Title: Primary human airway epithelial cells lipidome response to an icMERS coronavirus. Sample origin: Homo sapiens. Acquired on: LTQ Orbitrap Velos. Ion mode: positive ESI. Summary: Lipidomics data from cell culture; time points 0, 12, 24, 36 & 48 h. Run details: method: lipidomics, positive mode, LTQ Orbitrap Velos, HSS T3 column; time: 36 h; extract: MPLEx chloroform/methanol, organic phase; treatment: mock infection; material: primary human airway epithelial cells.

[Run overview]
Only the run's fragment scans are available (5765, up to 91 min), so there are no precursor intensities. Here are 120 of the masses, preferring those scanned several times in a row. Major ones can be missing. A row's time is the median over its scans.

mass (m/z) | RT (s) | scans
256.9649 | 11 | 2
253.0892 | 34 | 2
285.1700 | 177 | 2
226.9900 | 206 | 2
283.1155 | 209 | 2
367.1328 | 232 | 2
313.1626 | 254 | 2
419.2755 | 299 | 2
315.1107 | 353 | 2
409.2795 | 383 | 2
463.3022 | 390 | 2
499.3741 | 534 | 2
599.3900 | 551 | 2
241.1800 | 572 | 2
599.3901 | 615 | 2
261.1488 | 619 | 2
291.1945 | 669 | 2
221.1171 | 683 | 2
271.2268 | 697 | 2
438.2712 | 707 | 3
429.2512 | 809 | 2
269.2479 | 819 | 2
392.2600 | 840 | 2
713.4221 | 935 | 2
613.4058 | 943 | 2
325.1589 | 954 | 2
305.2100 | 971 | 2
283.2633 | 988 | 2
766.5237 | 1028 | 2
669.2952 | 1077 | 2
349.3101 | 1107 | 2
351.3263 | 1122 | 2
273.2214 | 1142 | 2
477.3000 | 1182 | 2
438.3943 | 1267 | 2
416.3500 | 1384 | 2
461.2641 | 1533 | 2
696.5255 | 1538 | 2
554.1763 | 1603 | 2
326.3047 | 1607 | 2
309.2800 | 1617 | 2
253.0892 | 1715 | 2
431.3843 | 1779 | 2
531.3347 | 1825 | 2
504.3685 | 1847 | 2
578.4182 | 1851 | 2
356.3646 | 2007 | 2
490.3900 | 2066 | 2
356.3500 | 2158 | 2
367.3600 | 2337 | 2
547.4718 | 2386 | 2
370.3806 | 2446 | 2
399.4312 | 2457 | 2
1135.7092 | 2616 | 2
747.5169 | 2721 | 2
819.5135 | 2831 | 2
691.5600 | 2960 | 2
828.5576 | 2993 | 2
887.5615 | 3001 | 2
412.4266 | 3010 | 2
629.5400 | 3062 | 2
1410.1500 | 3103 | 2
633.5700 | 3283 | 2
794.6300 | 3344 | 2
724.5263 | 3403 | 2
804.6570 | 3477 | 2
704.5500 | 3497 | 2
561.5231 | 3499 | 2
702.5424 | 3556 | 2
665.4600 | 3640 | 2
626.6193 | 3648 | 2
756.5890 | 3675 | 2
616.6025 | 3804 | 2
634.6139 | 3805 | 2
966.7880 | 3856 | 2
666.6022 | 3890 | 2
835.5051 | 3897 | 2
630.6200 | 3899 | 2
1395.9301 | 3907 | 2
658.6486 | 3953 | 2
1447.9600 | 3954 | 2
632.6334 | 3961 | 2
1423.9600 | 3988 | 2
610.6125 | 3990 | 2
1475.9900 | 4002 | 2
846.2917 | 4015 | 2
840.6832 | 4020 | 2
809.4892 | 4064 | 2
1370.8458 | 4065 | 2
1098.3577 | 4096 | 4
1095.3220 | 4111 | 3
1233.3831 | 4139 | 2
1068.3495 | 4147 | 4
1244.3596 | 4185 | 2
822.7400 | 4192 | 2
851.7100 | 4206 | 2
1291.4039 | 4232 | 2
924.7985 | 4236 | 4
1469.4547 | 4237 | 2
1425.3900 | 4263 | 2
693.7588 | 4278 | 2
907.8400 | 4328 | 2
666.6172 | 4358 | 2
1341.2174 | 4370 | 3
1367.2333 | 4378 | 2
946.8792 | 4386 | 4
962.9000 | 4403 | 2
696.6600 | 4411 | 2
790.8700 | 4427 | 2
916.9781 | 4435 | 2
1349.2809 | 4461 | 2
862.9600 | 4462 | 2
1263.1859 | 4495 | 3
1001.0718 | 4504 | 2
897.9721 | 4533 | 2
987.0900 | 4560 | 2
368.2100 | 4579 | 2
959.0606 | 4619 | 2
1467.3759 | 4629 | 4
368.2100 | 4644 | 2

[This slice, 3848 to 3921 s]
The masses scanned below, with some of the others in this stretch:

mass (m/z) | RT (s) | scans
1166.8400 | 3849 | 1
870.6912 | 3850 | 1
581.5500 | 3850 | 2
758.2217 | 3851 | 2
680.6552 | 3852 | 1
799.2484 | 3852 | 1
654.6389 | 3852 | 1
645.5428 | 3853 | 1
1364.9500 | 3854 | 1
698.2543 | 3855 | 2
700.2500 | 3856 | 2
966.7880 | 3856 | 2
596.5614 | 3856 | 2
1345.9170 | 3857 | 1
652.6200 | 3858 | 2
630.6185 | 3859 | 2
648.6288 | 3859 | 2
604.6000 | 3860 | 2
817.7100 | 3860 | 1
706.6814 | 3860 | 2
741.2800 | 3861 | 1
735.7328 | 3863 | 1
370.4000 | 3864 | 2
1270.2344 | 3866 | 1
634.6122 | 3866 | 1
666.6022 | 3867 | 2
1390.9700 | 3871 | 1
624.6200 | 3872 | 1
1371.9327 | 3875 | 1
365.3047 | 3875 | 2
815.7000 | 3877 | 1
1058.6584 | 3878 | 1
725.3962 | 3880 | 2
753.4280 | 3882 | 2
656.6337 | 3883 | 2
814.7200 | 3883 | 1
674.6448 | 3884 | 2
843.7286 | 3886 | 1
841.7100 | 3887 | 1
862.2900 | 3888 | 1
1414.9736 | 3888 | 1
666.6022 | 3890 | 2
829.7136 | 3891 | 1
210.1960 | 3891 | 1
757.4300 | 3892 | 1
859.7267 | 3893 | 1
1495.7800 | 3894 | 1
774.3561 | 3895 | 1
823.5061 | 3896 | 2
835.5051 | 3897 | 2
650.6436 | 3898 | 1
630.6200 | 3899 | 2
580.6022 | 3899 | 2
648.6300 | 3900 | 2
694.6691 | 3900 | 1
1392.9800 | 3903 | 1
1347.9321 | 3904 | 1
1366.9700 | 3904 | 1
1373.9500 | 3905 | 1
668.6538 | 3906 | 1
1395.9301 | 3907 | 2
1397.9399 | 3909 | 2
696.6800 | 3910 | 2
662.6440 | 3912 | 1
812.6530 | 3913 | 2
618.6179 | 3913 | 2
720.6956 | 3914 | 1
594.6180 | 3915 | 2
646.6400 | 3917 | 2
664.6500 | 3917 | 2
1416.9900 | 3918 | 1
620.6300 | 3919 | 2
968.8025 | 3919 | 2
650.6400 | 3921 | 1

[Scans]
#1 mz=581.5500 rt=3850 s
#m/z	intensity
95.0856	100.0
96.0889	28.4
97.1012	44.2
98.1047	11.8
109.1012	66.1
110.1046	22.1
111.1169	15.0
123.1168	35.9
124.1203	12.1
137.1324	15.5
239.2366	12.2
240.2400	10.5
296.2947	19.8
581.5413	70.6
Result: Tentative formulas, best first: C37H73O4+ 0.47. Low-mass fragments fit 137.1324 C10H17+, 123.1168 C9H15+, 111.1169 C8H15+, 109.1012 C8H13+, 97.1012 C7H13+, 95.0856 C7H11+.

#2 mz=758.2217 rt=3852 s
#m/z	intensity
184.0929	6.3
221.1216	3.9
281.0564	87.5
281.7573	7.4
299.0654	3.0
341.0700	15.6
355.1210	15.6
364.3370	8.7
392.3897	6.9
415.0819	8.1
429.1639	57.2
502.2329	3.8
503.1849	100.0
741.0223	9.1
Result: Likely siloxane background ion. A better scan would help confirm this.

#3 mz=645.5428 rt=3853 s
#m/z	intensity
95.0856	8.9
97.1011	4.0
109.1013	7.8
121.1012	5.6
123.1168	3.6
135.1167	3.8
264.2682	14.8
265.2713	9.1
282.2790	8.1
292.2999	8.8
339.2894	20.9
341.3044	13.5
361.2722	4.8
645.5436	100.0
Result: Ion formula probably C39H74NaO5+.
Assigned peaks:
  95.0856: C7H11+
  97.1011: C7H13+
  109.1013: C8H13+
  121.1012: C9H13+
  123.1168: C9H15+
  135.1167: C10H15+
  341.3044: C21H41O3+
  361.2722: C21H38NaO3+
  645.5436: C39H74NaO5+ precursor

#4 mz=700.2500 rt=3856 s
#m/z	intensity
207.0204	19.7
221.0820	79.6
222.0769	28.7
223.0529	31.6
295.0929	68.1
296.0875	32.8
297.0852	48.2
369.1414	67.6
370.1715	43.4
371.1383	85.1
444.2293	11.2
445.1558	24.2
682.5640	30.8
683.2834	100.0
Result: Likely siloxane background ion. A better scan would help confirm this.

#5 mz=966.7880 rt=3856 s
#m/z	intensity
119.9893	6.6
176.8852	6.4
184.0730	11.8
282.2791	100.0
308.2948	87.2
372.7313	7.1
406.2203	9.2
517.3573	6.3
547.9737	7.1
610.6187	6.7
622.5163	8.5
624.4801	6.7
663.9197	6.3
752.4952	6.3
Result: Ion formula probably C57H109NO8P+.
Assigned peaks:
  184.0730: C5H15NO4P+
  282.2791: C18H36NO+
  308.2948: C20H38NO+
  622.5163: C34H73NO6P+

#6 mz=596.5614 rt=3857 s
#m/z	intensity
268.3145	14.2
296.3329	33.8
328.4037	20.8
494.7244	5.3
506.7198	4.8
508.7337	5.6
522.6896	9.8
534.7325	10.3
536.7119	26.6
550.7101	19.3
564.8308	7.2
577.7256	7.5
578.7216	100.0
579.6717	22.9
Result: Ion formula probably C37H74NO4+.

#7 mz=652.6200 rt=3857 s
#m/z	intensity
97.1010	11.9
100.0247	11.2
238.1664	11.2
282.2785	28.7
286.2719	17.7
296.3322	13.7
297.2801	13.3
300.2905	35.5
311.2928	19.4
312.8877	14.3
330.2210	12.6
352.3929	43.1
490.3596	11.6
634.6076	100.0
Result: Ion formula probably C41H82NO4+. A better scan would help confirm this.

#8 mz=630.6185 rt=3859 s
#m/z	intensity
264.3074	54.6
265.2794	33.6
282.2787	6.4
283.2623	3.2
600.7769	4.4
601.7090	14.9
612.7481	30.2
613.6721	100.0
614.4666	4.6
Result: The ion is C42H80NO2+. A better scan would help confirm this. Much of the strong signal is not assigned to this ion.

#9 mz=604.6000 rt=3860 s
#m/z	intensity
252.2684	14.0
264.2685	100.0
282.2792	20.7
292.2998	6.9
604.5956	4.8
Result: Level 3: Cer 18:1;O2/22:0 | C40H79NO3 | [M+H-H2O]+. Double-bond positions are not determined.
Assigned peaks:
  252.2684: C17H34N+
  264.2685: C18H34N+
  282.2792: C18H36NO+
  292.2998: C20H38N+
  604.5956: C40H78NO2+ precursor

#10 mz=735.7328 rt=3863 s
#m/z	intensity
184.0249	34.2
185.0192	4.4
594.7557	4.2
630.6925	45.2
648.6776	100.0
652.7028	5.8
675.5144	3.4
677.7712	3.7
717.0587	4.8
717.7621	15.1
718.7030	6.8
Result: Ion formula probably C47H95N2O3+.
Assigned peaks:
  630.6925: C44H88N+
  718.7030: C47H92NO3+ loss of NH3

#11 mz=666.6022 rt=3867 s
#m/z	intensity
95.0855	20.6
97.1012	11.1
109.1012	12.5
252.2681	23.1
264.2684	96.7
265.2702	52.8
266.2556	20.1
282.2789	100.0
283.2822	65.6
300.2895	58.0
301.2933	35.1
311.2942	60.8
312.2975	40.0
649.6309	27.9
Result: The ion is C41H80NO5+.
Assigned peaks:
  95.0855: C7H11+
  97.1012: C7H13+
  109.1012: C8H13+
  252.2681: C17H34N+
  264.2684: C18H34N+
  282.2789: C18H36NO+
  300.2895: C18H38NO2+
  311.2942: C20H39O2+

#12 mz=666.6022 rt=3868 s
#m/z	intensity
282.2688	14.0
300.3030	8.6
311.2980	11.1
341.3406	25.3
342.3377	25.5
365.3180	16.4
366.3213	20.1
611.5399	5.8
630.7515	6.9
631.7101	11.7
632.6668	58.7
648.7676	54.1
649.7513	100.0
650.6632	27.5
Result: Ion formula probably C41H80NO5+. Much of the strong signal is not assigned to this ion.

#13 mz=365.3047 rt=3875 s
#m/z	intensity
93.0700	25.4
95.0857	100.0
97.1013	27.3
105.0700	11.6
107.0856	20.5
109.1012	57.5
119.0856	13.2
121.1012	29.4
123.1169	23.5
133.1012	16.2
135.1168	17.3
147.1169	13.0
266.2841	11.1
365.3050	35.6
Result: Tentatively the lipid MG 20:2 (C23H42O4, [M+H-H2O]+).
Assigned peaks:
  93.0700: C7H9+
  95.0857: C7H11+
  97.1013: C7H13+
  105.0700: C8H9+
  107.0856: C8H11+
  109.1012: C8H13+
  119.0856: C9H11+
  121.1012: C9H13+
  123.1169: C9H15+
  133.1012: C10H13+
  135.1168: C10H15+
  147.1169: C11H15+
  365.3050: C23H41O3+ precursor

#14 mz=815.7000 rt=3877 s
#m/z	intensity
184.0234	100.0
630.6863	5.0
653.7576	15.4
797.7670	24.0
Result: The ion is C47H96N2O6P+. A better scan would help confirm this.

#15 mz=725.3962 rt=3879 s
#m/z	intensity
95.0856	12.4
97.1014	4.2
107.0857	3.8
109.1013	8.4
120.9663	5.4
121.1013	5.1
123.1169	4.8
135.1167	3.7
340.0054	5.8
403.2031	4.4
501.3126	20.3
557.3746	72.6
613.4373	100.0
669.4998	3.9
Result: Low-mass fragments fit 121.1013 C9H13+, 109.1013 C8H13+, 95.0856 C7H11+.

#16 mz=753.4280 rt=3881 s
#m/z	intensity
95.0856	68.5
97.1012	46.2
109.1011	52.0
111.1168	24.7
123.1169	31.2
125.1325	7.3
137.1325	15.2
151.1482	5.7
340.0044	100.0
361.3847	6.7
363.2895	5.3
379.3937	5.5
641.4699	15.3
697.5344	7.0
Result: Low-mass fragments fit 151.1482 C11H19+, 137.1325 C10H17+, 125.1325 C9H17+, 123.1169 C9H15+, 111.1168 C8H15+, 109.1011 C8H13+, 97.1012 C7H13+, 95.0856 C7H11+.

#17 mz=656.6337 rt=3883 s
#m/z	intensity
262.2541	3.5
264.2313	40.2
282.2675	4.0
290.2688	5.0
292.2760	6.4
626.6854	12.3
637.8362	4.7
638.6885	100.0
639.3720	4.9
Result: Ion formula probably C44H82NO2+. A better scan would help confirm this. Much of the strong signal is not assigned to this ion.

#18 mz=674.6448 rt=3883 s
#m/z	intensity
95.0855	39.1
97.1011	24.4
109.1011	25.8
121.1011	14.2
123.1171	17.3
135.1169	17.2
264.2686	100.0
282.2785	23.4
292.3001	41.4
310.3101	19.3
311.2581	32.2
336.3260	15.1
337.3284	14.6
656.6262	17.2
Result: [M+H]+ of Cer 44:3;O2, C44H83NO3 (rule-based lipid annotation). Only the total of carbons and double bonds is known.
Assigned peaks:
  95.0855: C7H11+
  97.1011: C7H13+
  109.1011: C8H13+
  121.1011: C9H13+
  123.1171: C9H15+
  135.1169: C10H15+
  264.2686: C18H34N+
  282.2785: C18H36NO+
  292.3001: C20H38N+
  310.3101: C20H40NO+
  311.2581: C19H35O3+
  336.3260: C22H42NO+

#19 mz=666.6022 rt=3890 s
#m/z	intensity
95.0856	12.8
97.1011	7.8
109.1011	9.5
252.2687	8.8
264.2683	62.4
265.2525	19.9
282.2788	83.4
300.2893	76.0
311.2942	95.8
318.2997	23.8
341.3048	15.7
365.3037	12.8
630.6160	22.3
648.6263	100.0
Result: Ion formula probably C41H80NO5+.
Assigned peaks:
  95.0856: C7H11+
  97.1011: C7H13+
  109.1011: C8H13+
  252.2687: C17H34N+
  264.2683: C18H34N+
  265.2525: C18H33O+
  282.2788: C18H36NO+
  300.2893: C18H38NO2+
  311.2942: C20H39O2+
  318.2997: C18H40NO3+
  341.3048: C21H41O3+
  365.3037: C23H41O3+

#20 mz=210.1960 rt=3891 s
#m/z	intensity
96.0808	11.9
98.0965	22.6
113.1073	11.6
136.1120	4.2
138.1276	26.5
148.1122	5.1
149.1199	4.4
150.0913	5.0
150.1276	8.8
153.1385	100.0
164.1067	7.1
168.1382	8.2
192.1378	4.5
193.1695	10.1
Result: Likely formula C12H23N3 ([M+H]+, ion C12H24N3+).
Assigned peaks:
  96.0808: C6H10N+
  98.0965: C6H12N+
  113.1073: C6H13N2+ loss of C6H11N
  136.1120: C9H14N+ loss of C3H10N2
  138.1276: C9H16N+ loss of C3H8N2
  150.1276: C10H16N+ loss of C2H8N2
  153.1385: C9H17N2+ loss of C3H7N
  193.1695: C12H21N2+ loss of NH3

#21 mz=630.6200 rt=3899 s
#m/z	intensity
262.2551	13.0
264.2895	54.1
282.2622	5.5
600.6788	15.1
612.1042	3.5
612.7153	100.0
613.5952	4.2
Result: The ion is C42H80NO2+. A better scan would help confirm this. Much of the strong signal is not assigned to this ion.

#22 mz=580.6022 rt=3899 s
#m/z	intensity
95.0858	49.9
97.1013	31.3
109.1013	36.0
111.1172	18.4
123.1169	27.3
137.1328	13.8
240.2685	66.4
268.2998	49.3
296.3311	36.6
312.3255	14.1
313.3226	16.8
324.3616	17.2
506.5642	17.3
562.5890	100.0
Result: Likely formula C38H77NO2 ([M+H]+, ion C38H78NO2+).
Assigned peaks:
  95.0858: C7H11+
  97.1013: C7H13+
  109.1013: C8H13+
  111.1172: C8H15+
  123.1169: C9H15+
  137.1328: C10H17+
  240.2685: C16H34N+
  268.2998: C18H38N+
  296.3311: C20H42N+
  312.3255: C20H42NO+
  324.3616: C22H46N+
  506.5642: C35H72N+ loss of C3H6O2
  562.5890: C38H76NO+ loss of H2O

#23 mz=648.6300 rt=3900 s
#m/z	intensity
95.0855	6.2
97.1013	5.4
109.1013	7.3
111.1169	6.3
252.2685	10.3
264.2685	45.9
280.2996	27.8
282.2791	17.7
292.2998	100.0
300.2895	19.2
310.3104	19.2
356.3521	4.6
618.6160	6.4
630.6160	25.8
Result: Cer 42:2;O2, C42H81NO3, [M+H]+; ceramide by its class-specific fragments. Sum composition; the individual chains are not resolved.
Assigned peaks:
  95.0855: C7H11+
  97.1013: C7H13+
  109.1013: C8H13+
  111.1169: C8H15+
  252.2685: C17H34N+
  264.2685: C18H34N+
  280.2996: C19H38N+
  282.2791: C18H36NO+
  292.2998: C20H38N+
  300.2895: C18H38NO2+
  310.3104: C20H40NO+
  356.3521: C22H46NO2+
  618.6160: C41H80NO2+ loss of CH2O
  630.6160: C42H80NO2+ loss of H2O

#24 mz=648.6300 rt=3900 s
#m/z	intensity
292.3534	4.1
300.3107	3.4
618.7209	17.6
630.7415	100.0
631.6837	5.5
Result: The ion is C42H82NO3+. A better scan would help confirm this. Much of the strong signal is not assigned to this ion.

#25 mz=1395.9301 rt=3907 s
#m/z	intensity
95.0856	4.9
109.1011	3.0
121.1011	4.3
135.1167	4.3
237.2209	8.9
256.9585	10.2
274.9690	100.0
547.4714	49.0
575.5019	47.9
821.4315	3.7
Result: Likely formula C75H138O17P2 ([M+Na]+, ion C75H138NaO17P2+). Class: Glycerophospholipids.
Assigned peaks:
  95.0856: C7H11+
  121.1011: C9H13+
  135.1167: C10H15+
  237.2209: C16H29O+
  256.9585: C3H8NaO8P2+

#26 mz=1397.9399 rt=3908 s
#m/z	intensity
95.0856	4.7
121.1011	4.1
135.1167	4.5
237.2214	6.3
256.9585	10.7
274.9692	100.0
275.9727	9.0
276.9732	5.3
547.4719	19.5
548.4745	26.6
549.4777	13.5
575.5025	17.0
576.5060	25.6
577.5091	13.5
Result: Ion formula probably C75H138NaO17P2+. The selected precursor is its M+2 isotope peak.

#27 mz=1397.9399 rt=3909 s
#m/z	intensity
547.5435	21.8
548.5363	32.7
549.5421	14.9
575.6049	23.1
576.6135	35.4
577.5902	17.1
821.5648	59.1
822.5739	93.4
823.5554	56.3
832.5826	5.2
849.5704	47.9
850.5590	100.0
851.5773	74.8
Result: Ion formula probably C75H138NaO17P2+. The selected precursor is its M+2 isotope peak.

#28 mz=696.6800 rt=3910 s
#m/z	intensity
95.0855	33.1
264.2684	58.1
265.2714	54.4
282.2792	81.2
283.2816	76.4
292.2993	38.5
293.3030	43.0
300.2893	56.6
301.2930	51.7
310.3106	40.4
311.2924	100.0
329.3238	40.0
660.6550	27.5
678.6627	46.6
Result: Low-mass fragments fit 95.0855 C7H11+.

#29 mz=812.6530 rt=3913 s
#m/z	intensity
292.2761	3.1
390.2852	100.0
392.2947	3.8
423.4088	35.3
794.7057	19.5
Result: The ion is C47H91NO7P+. A better scan would help confirm this.

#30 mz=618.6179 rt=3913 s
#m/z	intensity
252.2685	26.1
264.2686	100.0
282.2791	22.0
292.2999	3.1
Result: The fragments point to ceramide: Cer 18:1;O2/23:0, C41H81NO3, [M+H-H2O]+. Double-bond positions are not determined.
Assigned peaks:
  252.2685: C17H34N+
  264.2686: C18H34N+
  282.2791: C18H36NO+

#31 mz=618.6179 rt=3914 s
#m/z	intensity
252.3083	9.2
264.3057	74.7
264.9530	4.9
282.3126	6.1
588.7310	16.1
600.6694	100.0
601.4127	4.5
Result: The ion is C41H80NO2+. A better scan would help confirm this. Much of the strong signal is not assigned to this ion.

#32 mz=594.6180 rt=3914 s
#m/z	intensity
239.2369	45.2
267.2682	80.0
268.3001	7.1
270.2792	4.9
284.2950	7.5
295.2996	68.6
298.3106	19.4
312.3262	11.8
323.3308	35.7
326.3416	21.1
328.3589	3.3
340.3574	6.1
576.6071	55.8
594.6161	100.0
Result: Level 4: C39H79NO2 | [M+H]+.
Assigned peaks:
  239.2369: C16H31O+
  267.2682: C18H35O+
  268.3001: C18H38N+
  270.2792: C17H36NO+
  284.2950: C18H38NO+
  295.2996: C20H39O+
  298.3106: C19H40NO+
  312.3262: C20H42NO+
  323.3308: C22H43O+
  326.3416: C21H44NO+
  328.3589: C21H46NO+
  340.3574: C22H46NO+
  576.6071: C39H78NO+ loss of H2O
  594.6161: C39H80NO2+ precursor

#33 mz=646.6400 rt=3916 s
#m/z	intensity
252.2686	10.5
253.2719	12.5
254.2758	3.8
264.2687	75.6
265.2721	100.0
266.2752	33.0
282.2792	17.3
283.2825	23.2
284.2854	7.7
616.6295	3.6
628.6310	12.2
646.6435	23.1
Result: Likely inorganic or metal-containing ion. A better scan would help confirm this.

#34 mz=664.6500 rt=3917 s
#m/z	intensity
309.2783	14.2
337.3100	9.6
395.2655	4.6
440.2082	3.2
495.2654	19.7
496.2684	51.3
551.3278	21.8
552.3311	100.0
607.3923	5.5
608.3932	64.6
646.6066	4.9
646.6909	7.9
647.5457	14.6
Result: Ion formula probably C43H84NO3+. The selected precursor is its M+2 isotope peak.

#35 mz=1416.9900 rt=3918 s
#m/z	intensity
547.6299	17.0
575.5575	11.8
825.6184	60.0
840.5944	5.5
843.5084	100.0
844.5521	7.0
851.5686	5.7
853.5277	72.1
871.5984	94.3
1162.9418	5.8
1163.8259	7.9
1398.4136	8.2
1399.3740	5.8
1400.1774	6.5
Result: Ion formula probably C77H144NO17P2+. Much of the strong signal is not assigned to this ion.

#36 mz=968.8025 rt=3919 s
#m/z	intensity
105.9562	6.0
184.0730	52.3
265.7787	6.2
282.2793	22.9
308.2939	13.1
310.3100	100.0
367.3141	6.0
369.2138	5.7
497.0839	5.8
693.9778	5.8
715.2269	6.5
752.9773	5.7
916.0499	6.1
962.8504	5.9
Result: Likely formula C57H110NO8P ([M+H]+, ion C57H111NO8P+).
Assigned peaks:
  184.0730: C5H15NO4P+
  282.2793: C18H36NO+
  308.2939: C20H38NO+
  310.3100: C20H40NO+

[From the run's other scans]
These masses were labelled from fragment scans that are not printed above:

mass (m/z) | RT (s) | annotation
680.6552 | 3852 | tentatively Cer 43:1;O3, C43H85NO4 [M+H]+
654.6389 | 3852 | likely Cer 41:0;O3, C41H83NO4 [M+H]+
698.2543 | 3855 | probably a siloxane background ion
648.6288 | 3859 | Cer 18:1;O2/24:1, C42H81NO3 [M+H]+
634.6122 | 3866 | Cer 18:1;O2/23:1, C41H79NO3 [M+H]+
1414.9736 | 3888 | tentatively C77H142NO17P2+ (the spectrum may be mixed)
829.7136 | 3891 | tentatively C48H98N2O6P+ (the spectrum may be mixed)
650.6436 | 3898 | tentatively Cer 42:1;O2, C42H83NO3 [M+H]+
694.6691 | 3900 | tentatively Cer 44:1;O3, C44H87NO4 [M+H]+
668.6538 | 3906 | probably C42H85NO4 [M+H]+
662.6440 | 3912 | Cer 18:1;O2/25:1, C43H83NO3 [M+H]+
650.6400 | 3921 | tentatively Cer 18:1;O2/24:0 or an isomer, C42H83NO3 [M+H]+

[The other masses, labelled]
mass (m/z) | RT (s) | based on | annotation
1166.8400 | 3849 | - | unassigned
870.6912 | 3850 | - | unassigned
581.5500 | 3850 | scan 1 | unassigned
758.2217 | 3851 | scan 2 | probably a siloxane background ion
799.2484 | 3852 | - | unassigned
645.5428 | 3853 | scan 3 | tentatively C39H74NaO5+
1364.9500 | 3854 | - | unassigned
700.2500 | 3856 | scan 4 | probably a siloxane background ion
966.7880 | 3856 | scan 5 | tentatively C57H109NO8P+
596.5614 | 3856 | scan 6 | tentatively C37H74NO4+
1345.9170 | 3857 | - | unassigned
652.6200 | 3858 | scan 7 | tentatively C41H82NO4+
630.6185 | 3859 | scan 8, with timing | probably [M+H-H2O]+ of the molecule that gives 648.6288 (Cer 18:1;O2/24:1)
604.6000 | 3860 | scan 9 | Cer 18:1;O2/22:0, C40H79NO3 [M+H-H2O]+
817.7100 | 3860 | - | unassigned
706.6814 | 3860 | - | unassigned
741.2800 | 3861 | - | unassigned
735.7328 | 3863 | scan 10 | tentatively C47H95N2O3+
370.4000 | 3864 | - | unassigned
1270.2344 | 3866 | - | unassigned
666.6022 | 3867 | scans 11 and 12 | C41H80NO5+
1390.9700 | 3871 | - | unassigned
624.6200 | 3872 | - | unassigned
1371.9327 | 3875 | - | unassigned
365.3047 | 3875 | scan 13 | tentatively MG 20:2, C23H42O4 [M+H-H2O]+
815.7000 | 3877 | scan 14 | probably C47H96N2O6P+
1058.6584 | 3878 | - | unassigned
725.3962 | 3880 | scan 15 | unassigned
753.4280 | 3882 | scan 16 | unassigned
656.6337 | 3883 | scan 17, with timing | probably [M+H-H2O]+ of the molecule that gives 674.6448 (Cer 44:3;O2)
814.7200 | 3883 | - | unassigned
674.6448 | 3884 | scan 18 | Cer 44:3;O2, C44H83NO3 [M+H]+
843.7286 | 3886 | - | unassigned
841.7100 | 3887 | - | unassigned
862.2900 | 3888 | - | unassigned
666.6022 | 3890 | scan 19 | tentatively C41H80NO5+
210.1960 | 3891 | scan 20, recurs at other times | probably C12H23N3 [M+H]+ (perhaps background, or a peak's tail)
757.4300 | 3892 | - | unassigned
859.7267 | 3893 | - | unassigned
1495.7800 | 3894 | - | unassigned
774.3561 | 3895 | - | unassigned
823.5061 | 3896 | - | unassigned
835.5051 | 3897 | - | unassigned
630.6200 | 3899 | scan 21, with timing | probably [M+H-H2O]+ of the molecule that gives 648.6300 (Cer 42:2;O2)
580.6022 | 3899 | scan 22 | probably C38H77NO2 [M+H]+
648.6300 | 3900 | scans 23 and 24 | Cer 42:2;O2, C42H81NO3 [M+H]+
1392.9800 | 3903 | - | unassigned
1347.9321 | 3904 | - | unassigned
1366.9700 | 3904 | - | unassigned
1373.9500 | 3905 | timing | probably [M+H]+ of the molecule that gives 1395.9301 (C75H138O17P2)
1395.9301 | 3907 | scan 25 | probably C75H138O17P2 [M+Na]+
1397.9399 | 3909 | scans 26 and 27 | perhaps an isotope peak of C75H138NaO17P2+
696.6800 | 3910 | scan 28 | unassigned
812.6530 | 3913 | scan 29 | probably C47H91NO7P+
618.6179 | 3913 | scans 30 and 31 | Cer 18:1;O2/23:0, C41H81NO3 [M+H-H2O]+
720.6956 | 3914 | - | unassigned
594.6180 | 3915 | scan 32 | probably C39H79NO2 [M+H]+
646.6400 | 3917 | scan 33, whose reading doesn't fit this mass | unassigned
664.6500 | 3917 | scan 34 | perhaps an isotope peak of C43H84NO3+
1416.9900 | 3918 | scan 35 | tentatively C77H144NO17P2+ (the spectrum may be mixed)
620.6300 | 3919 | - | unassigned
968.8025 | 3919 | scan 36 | probably C57H110NO8P [M+H]+

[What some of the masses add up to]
- At 3859 s, 2 masses probably come from one molecule, Cer 18:1;O2/24:1 (C42H81NO3): 648.6288 [M+H]+ and 630.6185 [M+H-H2O]+.
- At 3884 s, 2 masses probably come from one molecule, Cer 44:3;O2 (C44H83NO3): 674.6448 [M+H]+ and 656.6337 [M+H-H2O]+.
- At 3900 s, 2 masses probably come from one molecule, Cer 42:2;O2 (C42H81NO3): 648.6300 [M+H]+ and 630.6200 [M+H-H2O]+.
- At 3907 s, 2 masses probably come from one molecule, C75H138O17P2: 1395.9301 [M+Na]+ and 1373.9500 [M+H]+.